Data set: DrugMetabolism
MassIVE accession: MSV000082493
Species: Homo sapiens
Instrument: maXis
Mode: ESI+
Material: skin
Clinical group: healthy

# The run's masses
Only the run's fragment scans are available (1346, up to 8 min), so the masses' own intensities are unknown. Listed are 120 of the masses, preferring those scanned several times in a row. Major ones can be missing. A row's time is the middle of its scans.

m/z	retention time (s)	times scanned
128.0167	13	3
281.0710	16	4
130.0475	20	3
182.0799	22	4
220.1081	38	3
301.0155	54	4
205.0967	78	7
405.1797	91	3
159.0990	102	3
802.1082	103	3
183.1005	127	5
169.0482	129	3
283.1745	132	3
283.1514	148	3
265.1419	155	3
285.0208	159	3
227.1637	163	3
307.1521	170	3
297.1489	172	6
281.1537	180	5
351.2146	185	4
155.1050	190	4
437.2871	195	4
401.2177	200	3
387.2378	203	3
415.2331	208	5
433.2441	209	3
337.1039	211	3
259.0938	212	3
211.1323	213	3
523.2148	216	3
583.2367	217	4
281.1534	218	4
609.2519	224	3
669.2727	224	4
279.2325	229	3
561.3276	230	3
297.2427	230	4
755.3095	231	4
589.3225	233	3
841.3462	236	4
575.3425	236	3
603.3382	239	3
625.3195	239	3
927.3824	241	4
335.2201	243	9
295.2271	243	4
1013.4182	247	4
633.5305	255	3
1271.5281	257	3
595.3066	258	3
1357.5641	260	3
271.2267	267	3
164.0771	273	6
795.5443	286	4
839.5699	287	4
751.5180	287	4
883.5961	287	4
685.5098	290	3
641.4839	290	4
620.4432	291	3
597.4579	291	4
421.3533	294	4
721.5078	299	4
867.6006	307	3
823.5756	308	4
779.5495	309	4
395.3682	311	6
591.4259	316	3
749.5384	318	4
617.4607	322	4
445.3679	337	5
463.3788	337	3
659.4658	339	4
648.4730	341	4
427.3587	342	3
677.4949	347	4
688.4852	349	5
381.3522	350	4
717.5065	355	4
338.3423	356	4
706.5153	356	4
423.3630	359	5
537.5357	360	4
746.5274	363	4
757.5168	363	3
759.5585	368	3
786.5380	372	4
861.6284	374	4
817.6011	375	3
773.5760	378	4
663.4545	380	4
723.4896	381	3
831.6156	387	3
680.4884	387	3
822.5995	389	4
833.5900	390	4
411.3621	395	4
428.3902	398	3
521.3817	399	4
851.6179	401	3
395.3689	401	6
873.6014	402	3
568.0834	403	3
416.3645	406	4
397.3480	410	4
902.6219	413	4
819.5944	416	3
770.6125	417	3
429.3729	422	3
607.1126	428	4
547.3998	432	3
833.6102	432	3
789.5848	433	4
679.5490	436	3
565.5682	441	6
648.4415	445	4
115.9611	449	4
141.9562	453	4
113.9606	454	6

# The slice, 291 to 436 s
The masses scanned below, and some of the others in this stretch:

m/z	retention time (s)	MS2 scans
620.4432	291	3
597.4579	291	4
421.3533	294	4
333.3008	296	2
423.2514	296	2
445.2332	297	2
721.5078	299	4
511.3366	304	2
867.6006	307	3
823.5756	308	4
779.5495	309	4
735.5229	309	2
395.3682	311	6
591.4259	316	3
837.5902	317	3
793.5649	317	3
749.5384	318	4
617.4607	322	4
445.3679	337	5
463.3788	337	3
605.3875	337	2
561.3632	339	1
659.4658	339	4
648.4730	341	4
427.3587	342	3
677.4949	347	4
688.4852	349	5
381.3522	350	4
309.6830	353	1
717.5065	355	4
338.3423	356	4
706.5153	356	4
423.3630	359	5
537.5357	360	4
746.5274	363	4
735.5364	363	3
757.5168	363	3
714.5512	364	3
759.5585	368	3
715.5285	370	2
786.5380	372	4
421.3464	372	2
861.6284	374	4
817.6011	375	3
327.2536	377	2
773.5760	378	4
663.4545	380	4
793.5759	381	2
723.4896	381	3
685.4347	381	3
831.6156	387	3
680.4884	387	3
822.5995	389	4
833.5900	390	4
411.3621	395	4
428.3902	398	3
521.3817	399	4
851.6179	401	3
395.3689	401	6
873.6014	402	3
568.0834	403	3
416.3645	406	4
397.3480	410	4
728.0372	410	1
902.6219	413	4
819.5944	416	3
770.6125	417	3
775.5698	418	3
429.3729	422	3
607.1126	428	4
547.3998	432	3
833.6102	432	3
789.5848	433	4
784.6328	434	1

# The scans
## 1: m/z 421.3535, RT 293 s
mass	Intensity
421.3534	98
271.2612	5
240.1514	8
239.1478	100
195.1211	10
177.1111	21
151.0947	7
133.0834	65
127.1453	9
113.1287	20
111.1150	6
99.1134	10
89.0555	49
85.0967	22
Ion formula C23H49O6+; adduct and structure open. This scan alone may not settle the call.

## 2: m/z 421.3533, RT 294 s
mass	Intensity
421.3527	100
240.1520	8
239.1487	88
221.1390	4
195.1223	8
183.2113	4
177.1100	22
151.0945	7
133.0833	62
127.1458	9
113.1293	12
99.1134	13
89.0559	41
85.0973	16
Ion formula C23H49O6+; adduct and structure open. This scan alone may not settle the call.

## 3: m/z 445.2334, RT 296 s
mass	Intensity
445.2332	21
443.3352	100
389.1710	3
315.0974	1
Ion formula C20H39NaO7P+; adduct and structure open. Another ion of the same compound would help confirm this. Much of the strong signal is not assigned to this ion.

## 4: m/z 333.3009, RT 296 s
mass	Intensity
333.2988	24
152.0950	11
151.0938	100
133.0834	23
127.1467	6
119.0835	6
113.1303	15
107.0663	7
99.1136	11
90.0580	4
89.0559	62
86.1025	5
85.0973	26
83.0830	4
Best ion formula, uncertain: C19H41O4+. This scan alone may not settle the call. Much of the strong signal is not assigned to this ion.

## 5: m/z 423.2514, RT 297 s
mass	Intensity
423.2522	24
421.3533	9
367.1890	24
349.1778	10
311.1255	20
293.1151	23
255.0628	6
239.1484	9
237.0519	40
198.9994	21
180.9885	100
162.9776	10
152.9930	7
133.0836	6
Likely dibutyl 2-dibutoxyphosphorylbutanedioate, CCCCOC(=O)CC(C(=O)OCCCC)P(=O)(OCCCC)OCCCC (C20H39O7P, [M+H]+).
Annotated peaks:
  423.2522 = C20H40O7P+ precursor
  367.1890 = C16H32O7P+
  349.1778 = C16H30O6P+
  311.1255 = C12H24O7P+
  293.1151 = C12H22O6P+
  255.0628 = C8H16O7P+
  237.0519 = C8H14O6P+
  198.9994 = C4H8O7P+
  180.9885 = C4H6O6P+
  162.9776 = C4H4O5P+
  152.9930 = C3H6O5P+
  133.0836 = C6H13O3+
Possible structures for C20H39O7P [M+H]+ (probability):
  76% dibutyl 2-dibutoxyphosphorylbutanedioate, CCCCOC(=O)CC(C(=O)OCCCC)P(=O)(OCCCC)OCCCC
  24% something else

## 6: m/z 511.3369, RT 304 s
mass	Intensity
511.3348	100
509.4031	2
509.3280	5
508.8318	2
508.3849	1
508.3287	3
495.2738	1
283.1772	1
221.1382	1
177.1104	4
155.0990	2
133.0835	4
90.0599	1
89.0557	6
Best ion formula, uncertain: C30H48NaO5+. Another ion of the same compound would help confirm this.

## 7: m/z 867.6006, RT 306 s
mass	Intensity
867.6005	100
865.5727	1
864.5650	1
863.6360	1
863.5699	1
Best ion formula, uncertain: C43H88NaO15+. Another ion of the same compound would help confirm this.

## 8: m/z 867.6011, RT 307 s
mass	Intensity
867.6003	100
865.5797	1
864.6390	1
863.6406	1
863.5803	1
Best ion formula, uncertain: C43H88NaO15+. Another ion of the same compound would help confirm this.

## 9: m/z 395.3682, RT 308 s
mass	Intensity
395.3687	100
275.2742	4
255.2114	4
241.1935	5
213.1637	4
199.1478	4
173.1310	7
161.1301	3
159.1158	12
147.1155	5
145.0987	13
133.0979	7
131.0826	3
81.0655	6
Best ion formula, uncertain: C29H47+. Class: Steroids and steroid derivatives.
Annotated peaks:
  395.3687 = C29H47+ precursor
  275.2742 = C20H35+
  255.2114 = C19H27+
  241.1935 = C18H25+
  213.1637 = C16H21+
  199.1478 = C15H19+
  173.1310 = C13H17+
  161.1301 = C12H17+
  159.1158 = C12H15+
  147.1155 = C11H15+
Possible structures (probability):
  19% Ikshusterol, CCC(CCC(C)C1CCC2C3C(O)C=C4CC(O)CCC4(C)C3CCC12C)C(C)C as [M+H-2H2O]+
  4% Stigmast-4-ene-3,6-diol, CCC(CCC(C)C1CCC2C3CC(O)C4=CC(O)CCC4(C)C3CCC12C)C(C)C as [M+H-2H2O]+
  4% CCC(CCC(C)C1CCC2C3C=CC4=CC=CCC4(C)C3CCC12C)C(C)C as [M+H]+
  73% something else

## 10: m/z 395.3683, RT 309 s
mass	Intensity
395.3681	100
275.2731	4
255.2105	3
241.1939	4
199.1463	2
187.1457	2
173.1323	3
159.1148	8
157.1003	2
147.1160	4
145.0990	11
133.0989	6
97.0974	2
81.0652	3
Best ion formula, uncertain: C29H47+. Class: Steroids and steroid derivatives.
Annotated peaks:
  395.3681 = C29H47+ precursor
  275.2731 = C20H35+
  255.2105 = C19H27+
  241.1939 = C18H25+
  199.1463 = C15H19+
  187.1457 = C14H19+
  173.1323 = C13H17+
  159.1148 = C12H15+
  157.1003 = C12H13+
  147.1160 = C11H15+
  145.0990 = C11H13+
  133.0989 = C10H13+
Possible structures (probability):
  19% Ikshusterol, CCC(CCC(C)C1CCC2C3C(O)C=C4CC(O)CCC4(C)C3CCC12C)C(C)C as [M+H-2H2O]+
  4% Stigmast-4-ene-3,6-diol, CCC(CCC(C)C1CCC2C3CC(O)C4=CC(O)CCC4(C)C3CCC12C)C(C)C as [M+H-2H2O]+
  4% CCC(CCC(C)C1CCC2C3C=CC4=CC=CCC4(C)C3CCC12C)C(C)C as [M+H]+
  73% something else

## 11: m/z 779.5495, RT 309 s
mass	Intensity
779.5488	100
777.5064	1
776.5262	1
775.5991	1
Best ion formula, uncertain: C46H76NaO8+. This scan alone may not settle the call.

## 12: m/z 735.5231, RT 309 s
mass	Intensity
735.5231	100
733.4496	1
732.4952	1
Best ion formula, uncertain: C37H76NaO12+. Another ion of the same compound would help confirm this.

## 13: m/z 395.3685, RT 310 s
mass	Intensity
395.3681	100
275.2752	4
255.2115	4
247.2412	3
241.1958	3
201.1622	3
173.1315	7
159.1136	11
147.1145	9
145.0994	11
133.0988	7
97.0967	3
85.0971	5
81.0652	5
Best ion formula, uncertain: C29H47+.

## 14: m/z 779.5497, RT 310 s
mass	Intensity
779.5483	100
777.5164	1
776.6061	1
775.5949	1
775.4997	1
Best ion formula, uncertain: C46H76NaO8+. This scan alone may not settle the call.

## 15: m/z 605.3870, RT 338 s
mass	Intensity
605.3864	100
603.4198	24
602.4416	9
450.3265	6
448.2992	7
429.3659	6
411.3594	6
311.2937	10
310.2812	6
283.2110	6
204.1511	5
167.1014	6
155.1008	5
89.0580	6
Low-mass fragments fit 89.0580 C4H9O2+.

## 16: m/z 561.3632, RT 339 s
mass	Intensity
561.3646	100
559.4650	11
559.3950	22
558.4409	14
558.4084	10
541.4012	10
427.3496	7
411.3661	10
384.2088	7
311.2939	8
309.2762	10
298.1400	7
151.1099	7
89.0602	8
Low-mass fragments fit 89.0602 C4H9O2+.

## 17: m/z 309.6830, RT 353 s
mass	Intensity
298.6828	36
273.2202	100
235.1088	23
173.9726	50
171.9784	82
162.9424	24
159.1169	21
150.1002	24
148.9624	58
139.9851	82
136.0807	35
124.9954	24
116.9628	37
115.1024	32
No annotation.

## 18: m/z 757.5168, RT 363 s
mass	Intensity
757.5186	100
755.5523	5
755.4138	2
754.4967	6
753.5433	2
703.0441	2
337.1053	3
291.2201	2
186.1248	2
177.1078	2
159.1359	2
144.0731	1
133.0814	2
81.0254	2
Unknown.

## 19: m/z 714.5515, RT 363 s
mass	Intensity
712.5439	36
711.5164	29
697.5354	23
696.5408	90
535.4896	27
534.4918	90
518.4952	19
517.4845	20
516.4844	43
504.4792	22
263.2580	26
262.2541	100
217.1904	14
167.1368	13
Tentatively the lipid HexCer 34:2;O3 (C40H75NO9, [M+H]+).
Annotated peaks:
  696.5408 = C40H74NO8+
  535.4896 = C38H63O+
  518.4952 = C34H64NO2+
  517.4845 = C31H65O5+
  504.4792 = C33H62NO2+
  262.2541 = C18H32N+

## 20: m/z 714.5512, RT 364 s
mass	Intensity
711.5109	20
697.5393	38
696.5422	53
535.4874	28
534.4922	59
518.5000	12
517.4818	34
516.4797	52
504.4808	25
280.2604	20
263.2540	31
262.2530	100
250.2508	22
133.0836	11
Tentatively the lipid HexCer 34:2;O3 (C40H75NO9, [M+H]+).
Annotated peaks:
  696.5422 = C40H74NO8+
  535.4874 = C38H63O+
  517.4818 = C31H65O5+
  516.4797 = C34H62NO2+
  280.2604 = C18H34NO+
  262.2530 = C18H32N+
  250.2508 = C17H32N+

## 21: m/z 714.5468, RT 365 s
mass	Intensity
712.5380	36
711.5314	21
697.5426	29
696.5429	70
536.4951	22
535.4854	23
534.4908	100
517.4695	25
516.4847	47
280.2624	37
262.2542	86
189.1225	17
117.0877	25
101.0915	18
Probably HexCer 34:2;O3, C40H75NO9, as [M+H]+.
Annotated peaks:
  696.5429 = C40H74NO8+
  535.4854 = C38H63O+
  534.4908 = C34H64NO3+
  280.2624 = C18H34NO+
  262.2542 = C18H32N+

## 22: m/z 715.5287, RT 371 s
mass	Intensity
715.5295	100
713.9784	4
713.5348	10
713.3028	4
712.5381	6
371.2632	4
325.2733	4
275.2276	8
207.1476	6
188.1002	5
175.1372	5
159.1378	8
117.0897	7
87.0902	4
Low-mass fragments fit 87.0902 C4H11N2+.

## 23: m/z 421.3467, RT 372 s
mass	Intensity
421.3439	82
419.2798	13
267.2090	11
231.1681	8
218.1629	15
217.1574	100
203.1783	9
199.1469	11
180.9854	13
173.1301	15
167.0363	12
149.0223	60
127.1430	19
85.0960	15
Best ion formula, uncertain: C30H45O+. This scan alone may not settle the call.

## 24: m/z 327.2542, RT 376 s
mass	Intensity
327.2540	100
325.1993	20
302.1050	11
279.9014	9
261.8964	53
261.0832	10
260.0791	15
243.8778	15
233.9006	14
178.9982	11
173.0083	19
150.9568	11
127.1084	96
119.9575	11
Best ion formula, uncertain: C19H35O4+. This scan alone may not settle the call. Much of the strong signal is not assigned to this ion.

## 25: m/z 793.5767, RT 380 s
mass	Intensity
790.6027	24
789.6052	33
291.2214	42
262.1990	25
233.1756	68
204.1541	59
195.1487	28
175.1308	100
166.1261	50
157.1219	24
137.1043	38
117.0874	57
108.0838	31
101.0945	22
Best ion formula, uncertain: C44H83NaO8P+. Another ion of the same compound would help confirm this.

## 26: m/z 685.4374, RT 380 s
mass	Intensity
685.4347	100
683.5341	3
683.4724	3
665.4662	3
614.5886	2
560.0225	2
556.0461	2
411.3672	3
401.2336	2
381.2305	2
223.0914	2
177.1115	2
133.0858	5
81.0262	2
Ion formula C42H63NaO4P+; adduct and structure open. Another ion of the same compound would help confirm this.

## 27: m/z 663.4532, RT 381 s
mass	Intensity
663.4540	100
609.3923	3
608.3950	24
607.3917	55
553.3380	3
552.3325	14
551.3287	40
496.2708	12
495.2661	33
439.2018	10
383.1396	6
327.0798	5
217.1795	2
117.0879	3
Level 2: Tris(2,4-di-tert-butylphenyl)phosphate | C42H63O4P | [M+H]+ | C(C)(C)(C)c1cc(C(C)(C)C)ccc1OP(=O)(Oc1ccc(C(C)(C)C)cc1C(C)(C)C)Oc1ccc(C(C)(C)C)cc1C(C)(C)C.
Annotated peaks:
  663.4540 = C42H64O4P+ precursor
  607.3917 = C38H56O4P+
  551.3287 = C34H48O4P+
  495.2661 = C30H40O4P+
  439.2018 = C26H32O4P+
  383.1396 = C22H24O4P+

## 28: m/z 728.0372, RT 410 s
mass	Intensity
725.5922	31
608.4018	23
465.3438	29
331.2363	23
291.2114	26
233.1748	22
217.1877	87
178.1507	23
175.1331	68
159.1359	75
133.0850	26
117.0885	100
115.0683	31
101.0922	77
Not annotated.

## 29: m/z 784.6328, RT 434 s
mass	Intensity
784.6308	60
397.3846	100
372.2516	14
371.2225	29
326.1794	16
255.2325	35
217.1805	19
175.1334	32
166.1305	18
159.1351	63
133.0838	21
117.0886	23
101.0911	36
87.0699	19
Unassigned.

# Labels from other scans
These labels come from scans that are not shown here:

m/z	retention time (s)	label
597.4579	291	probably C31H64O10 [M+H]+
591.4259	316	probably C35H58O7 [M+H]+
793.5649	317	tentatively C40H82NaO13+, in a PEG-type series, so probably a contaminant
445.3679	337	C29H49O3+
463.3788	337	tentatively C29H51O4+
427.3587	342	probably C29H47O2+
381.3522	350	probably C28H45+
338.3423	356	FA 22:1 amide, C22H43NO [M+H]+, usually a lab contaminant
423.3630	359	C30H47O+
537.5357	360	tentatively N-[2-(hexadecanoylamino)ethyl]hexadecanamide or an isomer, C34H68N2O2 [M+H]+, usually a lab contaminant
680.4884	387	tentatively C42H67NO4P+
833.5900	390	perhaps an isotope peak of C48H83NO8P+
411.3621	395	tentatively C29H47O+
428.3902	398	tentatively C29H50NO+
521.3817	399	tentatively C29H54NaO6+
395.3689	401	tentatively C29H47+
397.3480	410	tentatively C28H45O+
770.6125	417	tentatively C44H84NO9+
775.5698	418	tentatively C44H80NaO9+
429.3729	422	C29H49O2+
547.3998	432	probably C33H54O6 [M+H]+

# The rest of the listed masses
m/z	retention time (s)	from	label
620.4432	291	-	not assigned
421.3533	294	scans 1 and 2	probably C23H49O6+
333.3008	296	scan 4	tentatively C19H41O4+ (the spectrum may be mixed)
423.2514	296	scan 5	likely dibutyl 2-dibutoxyphosphorylbutanedioate, C20H39O7P [M+H]+, usually a lab contaminant
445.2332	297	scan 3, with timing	probably [M+Na]+ of the molecule that gives 423.2514 (likely dibutyl 2-dibutoxyphosphorylbutanedioate), usually a lab contaminant
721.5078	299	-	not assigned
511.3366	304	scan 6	tentatively C30H48NaO5+
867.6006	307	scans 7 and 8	tentatively C43H88NaO15+
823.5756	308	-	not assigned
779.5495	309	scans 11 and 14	tentatively C46H76NaO8+
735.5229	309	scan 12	tentatively C37H76NaO12+
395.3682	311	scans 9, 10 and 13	tentatively C29H47+
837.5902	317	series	probably a PEG-type polymer or detergent, in a series with steps of C2H4O
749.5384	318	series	probably a PEG-type polymer or detergent, in a series with steps of C2H4O
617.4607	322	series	probably a PEG-type polymer or detergent, in a series with steps of C2H4O
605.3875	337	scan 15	not assigned
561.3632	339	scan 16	not assigned
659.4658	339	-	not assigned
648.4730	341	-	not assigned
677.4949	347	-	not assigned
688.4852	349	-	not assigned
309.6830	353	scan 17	not assigned
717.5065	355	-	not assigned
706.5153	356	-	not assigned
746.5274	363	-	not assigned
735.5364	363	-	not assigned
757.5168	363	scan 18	not assigned
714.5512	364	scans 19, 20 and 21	likely HexCer 34:2;O3, C40H75NO9 [M+H]+
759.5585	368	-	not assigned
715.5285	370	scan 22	not assigned
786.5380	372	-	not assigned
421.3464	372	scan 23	tentatively C30H45O+
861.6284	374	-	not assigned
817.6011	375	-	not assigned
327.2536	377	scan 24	tentatively C19H35O4+ (the spectrum may be mixed)
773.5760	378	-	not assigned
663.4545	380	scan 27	putatively Tris(2,4-di-tert-butylphenyl)phosphate, C42H63O4P [M+H]+, usually a lab contaminant
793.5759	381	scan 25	tentatively C44H83NaO8P+
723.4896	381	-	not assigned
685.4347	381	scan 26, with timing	probably [M+Na]+ of the molecule that gives 663.4545 (putatively Tris(2,4-di-tert-butylphenyl)phosphate), usually a lab contaminant
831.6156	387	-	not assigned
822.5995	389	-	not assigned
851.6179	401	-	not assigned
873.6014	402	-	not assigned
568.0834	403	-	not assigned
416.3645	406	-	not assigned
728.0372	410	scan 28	not assigned
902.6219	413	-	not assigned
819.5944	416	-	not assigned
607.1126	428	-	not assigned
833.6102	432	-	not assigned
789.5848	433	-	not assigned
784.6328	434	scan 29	not assigned

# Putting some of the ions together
- At 296 s, 2 masses probably come from one molecule, likely dibutyl 2-dibutoxyphosphorylbutanedioate (C20H39O7P), usually a lab contaminant: 423.2514 [M+H]+ and 445.2332 [M+Na]+.
- At 380 s, 2 masses probably come from one molecule, putatively Tris(2,4-di-tert-butylphenyl)phosphate (C42H63O4P), usually a lab contaminant: 663.4545 [M+H]+ and 685.4347 [M+Na]+.